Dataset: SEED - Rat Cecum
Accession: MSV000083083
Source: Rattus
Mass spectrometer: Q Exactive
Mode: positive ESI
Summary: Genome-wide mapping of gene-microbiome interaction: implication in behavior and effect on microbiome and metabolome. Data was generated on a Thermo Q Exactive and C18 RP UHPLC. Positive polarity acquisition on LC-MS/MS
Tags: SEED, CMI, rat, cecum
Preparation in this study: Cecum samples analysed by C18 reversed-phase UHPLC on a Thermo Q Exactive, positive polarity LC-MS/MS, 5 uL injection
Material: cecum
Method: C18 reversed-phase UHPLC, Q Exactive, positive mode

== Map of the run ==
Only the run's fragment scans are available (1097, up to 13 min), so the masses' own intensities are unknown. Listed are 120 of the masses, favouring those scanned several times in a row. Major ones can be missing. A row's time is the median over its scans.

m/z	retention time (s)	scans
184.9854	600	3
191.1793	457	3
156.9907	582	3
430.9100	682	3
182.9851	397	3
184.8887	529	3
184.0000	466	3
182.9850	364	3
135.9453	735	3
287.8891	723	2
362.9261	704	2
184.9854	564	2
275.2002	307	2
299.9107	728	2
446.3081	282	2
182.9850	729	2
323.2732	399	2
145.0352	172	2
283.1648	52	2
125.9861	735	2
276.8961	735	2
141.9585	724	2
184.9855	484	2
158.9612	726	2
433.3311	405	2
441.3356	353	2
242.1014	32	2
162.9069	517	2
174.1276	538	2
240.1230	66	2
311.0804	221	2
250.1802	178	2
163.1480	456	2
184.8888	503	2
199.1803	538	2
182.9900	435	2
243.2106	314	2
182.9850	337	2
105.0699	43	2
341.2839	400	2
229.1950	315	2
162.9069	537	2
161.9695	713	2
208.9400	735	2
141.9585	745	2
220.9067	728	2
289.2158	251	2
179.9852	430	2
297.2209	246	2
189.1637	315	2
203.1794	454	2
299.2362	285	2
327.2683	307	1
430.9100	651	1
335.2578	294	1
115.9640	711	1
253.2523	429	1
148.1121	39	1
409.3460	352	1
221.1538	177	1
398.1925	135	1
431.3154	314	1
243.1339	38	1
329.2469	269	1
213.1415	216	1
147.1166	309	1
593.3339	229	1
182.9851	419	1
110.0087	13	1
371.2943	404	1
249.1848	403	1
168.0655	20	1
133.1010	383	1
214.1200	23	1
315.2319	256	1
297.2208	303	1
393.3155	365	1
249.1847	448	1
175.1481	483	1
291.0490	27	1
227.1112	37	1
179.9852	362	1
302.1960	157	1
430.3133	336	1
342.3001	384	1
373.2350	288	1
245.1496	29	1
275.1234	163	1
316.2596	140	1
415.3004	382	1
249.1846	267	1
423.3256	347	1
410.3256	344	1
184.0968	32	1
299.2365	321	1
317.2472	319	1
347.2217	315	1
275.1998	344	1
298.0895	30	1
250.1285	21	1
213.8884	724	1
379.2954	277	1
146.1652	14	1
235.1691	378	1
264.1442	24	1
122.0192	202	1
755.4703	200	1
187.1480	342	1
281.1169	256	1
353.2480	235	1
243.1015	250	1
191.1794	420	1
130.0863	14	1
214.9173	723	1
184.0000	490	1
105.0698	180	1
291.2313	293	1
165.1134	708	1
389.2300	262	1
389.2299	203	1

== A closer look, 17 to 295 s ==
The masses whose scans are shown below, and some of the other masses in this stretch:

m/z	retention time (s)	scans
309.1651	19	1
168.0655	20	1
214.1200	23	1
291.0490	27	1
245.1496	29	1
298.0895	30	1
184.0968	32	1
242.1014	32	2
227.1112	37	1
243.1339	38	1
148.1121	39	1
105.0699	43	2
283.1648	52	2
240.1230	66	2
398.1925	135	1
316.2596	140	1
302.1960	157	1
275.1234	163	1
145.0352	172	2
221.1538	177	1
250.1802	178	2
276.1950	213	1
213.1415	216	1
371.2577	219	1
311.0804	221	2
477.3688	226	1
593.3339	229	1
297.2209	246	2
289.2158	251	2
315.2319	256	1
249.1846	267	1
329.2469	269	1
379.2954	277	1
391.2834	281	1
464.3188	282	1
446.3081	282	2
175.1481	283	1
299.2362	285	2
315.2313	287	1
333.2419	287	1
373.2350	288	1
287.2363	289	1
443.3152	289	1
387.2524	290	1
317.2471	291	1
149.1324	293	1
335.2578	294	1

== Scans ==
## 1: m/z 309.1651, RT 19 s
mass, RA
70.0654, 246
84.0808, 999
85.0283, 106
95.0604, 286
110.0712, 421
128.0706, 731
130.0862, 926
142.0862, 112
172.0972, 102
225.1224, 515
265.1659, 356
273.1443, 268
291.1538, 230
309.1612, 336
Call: Ion C12H25N2O7+, likely [M+H]+ of C12H24N2O7; structure open. Confidence 0.97.
Peak formulas, by exact mass: 291.1538 = C12H23N2O6+ | 273.1443 = C12H21N2O5+ | 225.1224 = C11H17N2O3+ | 172.0972 = C8H14NO3+ | 142.0862 = C7H12NO2+ | 130.0862 = C6H12NO2+ | 128.0706 = C6H10NO2+ | 95.0604 = C5H7N2+ | 85.0283 = C4H5O2+ | 84.0808 = C5H10N+ | 70.0654 = C4H8N+
Possible structures for C12H24N2O7 [M+H]+ (probability): 0.28 fructosyl-lysine, NC(CCCCNCC(=O)C(O)C(O)C(O)CO)C(=O)O | 0.08 NCCCCC(NCC(=O)C(O)C(O)C(O)CO)C(=O)O | 0.07 NCCCCC(NCC1(O)OC(CO)C(O)C1O)C(=O)O | 0.05 e-Fructoselysine, NC(CCCCNCC1(O)OC(CO)C(O)C1O)C(=O)O | 0.03 Glucoselysine, NC(CCCCNC1C(O)OC(CO)C(O)C1O)C(=O)O | 0.49 none of these

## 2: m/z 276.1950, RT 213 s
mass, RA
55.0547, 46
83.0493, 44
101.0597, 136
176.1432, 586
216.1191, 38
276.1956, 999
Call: The ion is C17H26NO2+. Confidence 0.99.
Peak formulas, by exact mass: 276.1956 = C17H26NO2+ precursor | 176.1432 = C12H18N+ | 101.0597 = C5H9O2+ | 83.0493 = C5H7O+ | 55.0547 = C4H7+

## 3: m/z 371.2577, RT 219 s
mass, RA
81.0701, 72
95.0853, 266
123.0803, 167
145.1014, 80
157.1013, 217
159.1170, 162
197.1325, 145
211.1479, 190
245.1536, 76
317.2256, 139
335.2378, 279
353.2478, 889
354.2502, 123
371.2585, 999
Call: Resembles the [M+H-H2O]+ spectrum of Hyodeoxycholic acid (CC(CCC(=O)O)C1CCC2C3CC(O)C4CC(O)CCC4(C)C3CCC12C, m/z 375.2894); the precursor differs by -H4. Ion formula C24H35O3+. The link is tentative.
Peak formulas, by exact mass: 371.2585 = C24H35O3+ precursor | 353.2478 = C24H33O2+ | 335.2378 = C24H31O+ | 317.2256 = C24H29+ | 245.1536 = C16H21O2+ | 211.1479 = C16H19+ | 197.1325 = C15H17+ | 159.1170 = C12H15+ | 157.1013 = C12H13+ | 145.1014 = C11H13+ | 95.0853 = C7H11+ | 81.0701 = C6H9+

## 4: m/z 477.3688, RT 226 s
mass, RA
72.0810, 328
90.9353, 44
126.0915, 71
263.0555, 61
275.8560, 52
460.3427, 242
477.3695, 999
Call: The ion is C28H49N2O4+. Confidence 0.99.
Peak formulas, by exact mass: 477.3695 = C28H49N2O4+ precursor | 460.3427 = C28H46NO4+ | 126.0915 = C7H12NO+ | 72.0810 = C4H10N+

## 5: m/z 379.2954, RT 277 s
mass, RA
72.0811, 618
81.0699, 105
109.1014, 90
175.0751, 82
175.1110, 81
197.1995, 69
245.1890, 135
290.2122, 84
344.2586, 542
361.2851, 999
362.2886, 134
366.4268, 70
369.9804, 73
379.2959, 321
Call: Ion C22H39N2O3+, likely [M+H]+ of C22H38N2O3; structure open. Confidence 0.87.
Peak formulas, by exact mass: 379.2959 = C22H39N2O3+ precursor | 361.2851 = C22H37N2O2+ | 344.2586 = C22H34NO2+ | 290.2122 = C18H28NO2+ | 245.1890 = C17H25O+ | 175.1110 = C12H15O+ | 175.0751 = C11H11O2+ | 109.1014 = C8H13+ | 81.0699 = C6H9+ | 72.0811 = C4H10N+

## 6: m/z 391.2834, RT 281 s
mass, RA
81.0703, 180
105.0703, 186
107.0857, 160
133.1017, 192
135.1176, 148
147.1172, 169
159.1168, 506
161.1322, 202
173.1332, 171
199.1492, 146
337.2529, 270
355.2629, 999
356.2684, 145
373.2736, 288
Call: Ion C24H39O4+, likely [M+H]+ of C24H38O4; structure open. Confidence 0.80.
Peak formulas, by exact mass: 373.2736 = C24H37O3+ | 355.2629 = C24H35O2+ | 337.2529 = C24H33O+ | 173.1332 = C13H17+ | 161.1322 = C12H17+ | 159.1168 = C12H15+ | 147.1172 = C11H15+ | 135.1176 = C10H15+ | 133.1017 = C10H13+ | 107.0857 = C8H11+ | 105.0703 = C8H9+ | 81.0703 = C6H9+
Possible structures for C24H38O4 [M+H]+ (probability): 0.09 CC(CCC(=O)O)C1CCC2C3CC(=O)C4CC(O)CCC4(C)C3CCC12C | 0.05 3beta,7beta-Dihydroxychol-5-en-24-oic Acid, CC(CCC(=O)O)C1CCC2C3C(O)C=C4CC(O)CCC4(C)C3CCC12C | 0.86 none of these

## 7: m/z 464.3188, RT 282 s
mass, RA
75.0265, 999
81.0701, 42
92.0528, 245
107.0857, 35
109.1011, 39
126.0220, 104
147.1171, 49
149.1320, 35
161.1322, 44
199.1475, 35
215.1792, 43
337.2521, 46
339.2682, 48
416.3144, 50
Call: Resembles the [M+H]+ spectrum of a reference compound (CSCCNC1CCC2(C)C(C1)CC(O)C1C2CC(O)C2(C)C(C(C)CCC(=O)O)CCC12, m/z 482.3299); the precursor differs by -H2O. Ion formula C27H46NO3S+. Reads as water lost: an anhydro form, or an in-source dehydration ion of the same compound. The formula is firmer than the structure.
Peak formulas, by exact mass: 337.2521 = C24H33O+ | 199.1475 = C15H19+ | 161.1322 = C12H17+ | 149.1320 = C11H17+ | 147.1171 = C11H15+ | 109.1011 = C8H13+ | 107.0857 = C8H11+ | 92.0528 = C3H10NS+ | 81.0701 = C6H9+ | 75.0265 = C3H7S+

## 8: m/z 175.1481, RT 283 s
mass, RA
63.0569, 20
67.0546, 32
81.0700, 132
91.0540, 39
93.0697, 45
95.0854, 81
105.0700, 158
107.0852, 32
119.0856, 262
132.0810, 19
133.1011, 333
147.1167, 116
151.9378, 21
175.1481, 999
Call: The ion is C13H19+. Confidence 1.00.
Peak formulas, by exact mass: 175.1481 = C13H19+ precursor | 147.1167 = C11H15+ | 133.1011 = C10H13+ | 119.0856 = C9H11+ | 107.0852 = C8H11+ | 105.0700 = C8H9+ | 95.0854 = C7H11+ | 93.0697 = C7H9+ | 91.0540 = C7H7+ | 81.0700 = C6H9+ | 67.0546 = C5H7+

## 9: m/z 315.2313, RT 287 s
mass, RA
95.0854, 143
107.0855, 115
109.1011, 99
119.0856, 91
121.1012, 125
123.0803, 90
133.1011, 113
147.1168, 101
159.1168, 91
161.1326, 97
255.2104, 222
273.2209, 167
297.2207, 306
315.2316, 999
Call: The ion is C21H31O2+. Confidence 1.00.
Peak formulas, by exact mass: 315.2316 = C21H31O2+ precursor | 297.2207 = C21H29O+ | 273.2209 = C19H29O+ | 255.2104 = C19H27+ | 161.1326 = C12H17+ | 159.1168 = C12H15+ | 147.1168 = C11H15+ | 133.1011 = C10H13+ | 123.0803 = C8H11O+ | 121.1012 = C9H13+ | 119.0856 = C9H11+ | 109.1011 = C8H13+ | 107.0855 = C8H11+ | 95.0854 = C7H11+

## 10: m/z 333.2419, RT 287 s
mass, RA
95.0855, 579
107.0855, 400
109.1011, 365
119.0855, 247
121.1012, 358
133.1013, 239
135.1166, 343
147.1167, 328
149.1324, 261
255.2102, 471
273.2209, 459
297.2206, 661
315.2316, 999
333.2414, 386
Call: Ion C21H33O3+, likely [M+H]+ of C21H32O3; structure open. Confidence 0.87.
Peak formulas, by exact mass: 333.2414 = C21H33O3+ precursor | 315.2316 = C21H31O2+ | 297.2206 = C21H29O+ | 273.2209 = C19H29O+ | 255.2102 = C19H27+ | 149.1324 = C11H17+ | 147.1167 = C11H15+ | 135.1166 = C10H15+ | 133.1013 = C10H13+ | 121.1012 = C9H13+ | 119.0855 = C9H11+ | 109.1011 = C8H13+ | 107.0855 = C8H11+ | 95.0855 = C7H11+
Possible structures for C21H32O3 [M+H]+ (probability): 0.24 Alfaxalone, CC(=O)C1CCC2C3CCC4CC(O)CCC4(C)C3C(=O)CC12C | 0.06 CC(=O)C1CCC2C3CCC4CCC(O)CC4(C)C3C(=O)CC12C | 0.05 CC(=O)C1CCC2C3CCC4CCCC(O)C4(C)C3C(=O)CC12C | 0.05 CC(=O)C1CCC2C3CCC4CC(O)C(=O)CC4(C)C3CCC12C | 0.03 CC(=O)C1CCC2(C)C(CCC3C4CCC(=O)OC4(C)CCC32)C1 (in silico) | 0.57 none of these

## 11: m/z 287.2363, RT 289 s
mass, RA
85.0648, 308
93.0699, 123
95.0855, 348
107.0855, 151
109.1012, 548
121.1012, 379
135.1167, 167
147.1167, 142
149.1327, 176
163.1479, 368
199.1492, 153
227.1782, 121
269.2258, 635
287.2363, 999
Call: The ion is C20H31O+. Confidence 1.00.
Peak formulas, by exact mass: 287.2363 = C20H31O+ precursor | 269.2258 = C20H29+ | 163.1479 = C12H19+ | 149.1327 = C11H17+ | 147.1167 = C11H15+ | 135.1167 = C10H15+ | 121.1012 = C9H13+ | 109.1012 = C8H13+ | 107.0855 = C8H11+ | 95.0855 = C7H11+ | 93.0699 = C7H9+ | 85.0648 = C5H9O+

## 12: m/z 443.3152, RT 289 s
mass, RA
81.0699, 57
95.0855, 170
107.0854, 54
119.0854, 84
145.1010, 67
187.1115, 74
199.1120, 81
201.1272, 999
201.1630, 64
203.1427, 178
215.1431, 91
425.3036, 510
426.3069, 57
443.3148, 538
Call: The ion is C28H43O4+. Confidence 0.99.
Peak formulas, by exact mass: 443.3148 = C28H43O4+ precursor | 425.3036 = C28H41O3+ | 215.1431 = C15H19O+ | 203.1427 = C14H19O+ | 201.1630 = C15H21+ | 201.1272 = C14H17O+ | 199.1120 = C14H15O+ | 187.1115 = C13H15O+ | 145.1010 = C11H13+ | 119.0854 = C9H11+ | 107.0854 = C8H11+ | 95.0855 = C7H11+ | 81.0699 = C6H9+

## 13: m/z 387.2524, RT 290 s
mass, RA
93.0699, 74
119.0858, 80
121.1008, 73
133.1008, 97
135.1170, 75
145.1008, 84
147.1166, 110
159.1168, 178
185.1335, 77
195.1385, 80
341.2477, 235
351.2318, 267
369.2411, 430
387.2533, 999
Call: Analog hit: Muricholic acid | CC(CCC(=O)O)C1CCC2C3C(O)C(O)C4CC(O)CCC4(C)C3CCC12C | [M+H-2H2O]+ | delta +13.9793 | +O -H2. That gives C24H35O4+. Treat the relationship as a lead only.
Peak formulas, by exact mass: 387.2533 = C24H35O4+ precursor | 369.2411 = C24H33O3+ | 351.2318 = C24H31O2+ | 195.1385 = C12H19O2+ | 159.1168 = C12H15+ | 147.1166 = C11H15+ | 145.1008 = C11H13+ | 135.1170 = C10H15+ | 133.1008 = C10H13+ | 121.1008 = C9H13+ | 119.0858 = C9H11+ | 93.0699 = C7H9+

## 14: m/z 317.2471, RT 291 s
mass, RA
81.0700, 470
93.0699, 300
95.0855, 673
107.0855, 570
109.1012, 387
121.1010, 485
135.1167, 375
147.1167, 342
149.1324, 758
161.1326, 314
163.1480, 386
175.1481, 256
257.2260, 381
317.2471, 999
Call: The ion is C21H33O2+. Confidence 1.00.
Peak formulas, by exact mass: 317.2471 = C21H33O2+ precursor | 257.2260 = C19H29+ | 175.1481 = C13H19+ | 163.1480 = C12H19+ | 161.1326 = C12H17+ | 149.1324 = C11H17+ | 147.1167 = C11H15+ | 135.1167 = C10H15+ | 121.1010 = C9H13+ | 109.1012 = C8H13+ | 107.0855 = C8H11+ | 95.0855 = C7H11+ | 93.0699 = C7H9+ | 81.0700 = C6H9+

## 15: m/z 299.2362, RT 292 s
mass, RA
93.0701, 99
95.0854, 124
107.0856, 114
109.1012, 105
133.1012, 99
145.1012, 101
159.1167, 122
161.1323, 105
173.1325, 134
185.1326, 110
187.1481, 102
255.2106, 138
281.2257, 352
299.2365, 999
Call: The ion is C21H31O+. Confidence 1.00.
Peak formulas, by exact mass: 299.2365 = C21H31O+ precursor | 281.2257 = C21H29+ | 255.2106 = C19H27+ | 187.1481 = C14H19+ | 185.1326 = C14H17+ | 173.1325 = C13H17+ | 161.1323 = C12H17+ | 159.1167 = C12H15+ | 145.1012 = C11H13+ | 133.1012 = C10H13+ | 109.1012 = C8H13+ | 107.0856 = C8H11+ | 95.0854 = C7H11+ | 93.0701 = C7H9+

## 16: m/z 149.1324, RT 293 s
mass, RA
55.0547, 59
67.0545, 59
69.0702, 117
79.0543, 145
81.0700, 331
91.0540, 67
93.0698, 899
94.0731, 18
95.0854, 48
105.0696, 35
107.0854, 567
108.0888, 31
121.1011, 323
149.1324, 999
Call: The ion is C11H17+. Confidence 1.00.
Peak formulas, by exact mass: 149.1324 = C11H17+ precursor | 121.1011 = C9H13+ | 107.0854 = C8H11+ | 95.0854 = C7H11+ | 93.0698 = C7H9+ | 91.0540 = C7H7+ | 81.0700 = C6H9+ | 79.0543 = C6H7+ | 69.0702 = C5H9+ | 67.0545 = C5H7+ | 55.0547 = C4H7+

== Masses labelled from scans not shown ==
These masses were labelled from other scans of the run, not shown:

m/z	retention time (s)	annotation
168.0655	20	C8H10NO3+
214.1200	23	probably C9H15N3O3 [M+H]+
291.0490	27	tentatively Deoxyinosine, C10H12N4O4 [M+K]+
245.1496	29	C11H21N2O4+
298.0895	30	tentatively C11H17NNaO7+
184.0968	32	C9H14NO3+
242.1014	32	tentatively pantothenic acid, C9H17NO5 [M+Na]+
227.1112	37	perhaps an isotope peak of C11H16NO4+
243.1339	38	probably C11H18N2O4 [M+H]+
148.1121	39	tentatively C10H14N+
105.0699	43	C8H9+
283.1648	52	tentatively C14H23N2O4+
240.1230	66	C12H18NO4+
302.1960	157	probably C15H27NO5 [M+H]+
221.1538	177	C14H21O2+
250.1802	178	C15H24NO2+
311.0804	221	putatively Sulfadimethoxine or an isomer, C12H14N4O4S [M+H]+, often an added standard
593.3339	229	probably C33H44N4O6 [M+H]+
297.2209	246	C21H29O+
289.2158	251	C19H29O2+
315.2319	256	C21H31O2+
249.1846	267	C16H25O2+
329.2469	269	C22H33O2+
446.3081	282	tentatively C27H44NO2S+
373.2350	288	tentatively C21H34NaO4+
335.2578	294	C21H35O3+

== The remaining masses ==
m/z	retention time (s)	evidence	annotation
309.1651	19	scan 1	probably C12H24N2O7 [M+H]+
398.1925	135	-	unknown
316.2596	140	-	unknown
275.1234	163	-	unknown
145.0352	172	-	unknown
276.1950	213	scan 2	C17H26NO2+
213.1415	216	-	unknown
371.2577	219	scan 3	C24H35O3+
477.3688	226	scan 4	C28H49N2O4+
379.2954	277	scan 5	probably C22H38N2O3 [M+H]+
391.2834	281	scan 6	probably C24H38O4 [M+H]+
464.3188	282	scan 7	C27H46NO3S+
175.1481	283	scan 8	C13H19+
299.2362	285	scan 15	C21H31O+
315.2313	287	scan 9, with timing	probably [M+H-H2O]+ of the molecule that gives 333.2419 (C21H32O3)
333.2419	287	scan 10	probably C21H32O3 [M+H]+
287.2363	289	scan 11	C20H31O+
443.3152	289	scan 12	C28H43O4+
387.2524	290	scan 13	C24H35O4+
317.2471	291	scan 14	C21H33O2+
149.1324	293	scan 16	C11H17+

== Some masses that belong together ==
- At 287 s, 2 masses probably come from one molecule, C21H32O3: 333.2419 [M+H]+ and 315.2313 [M+H-H2O]+.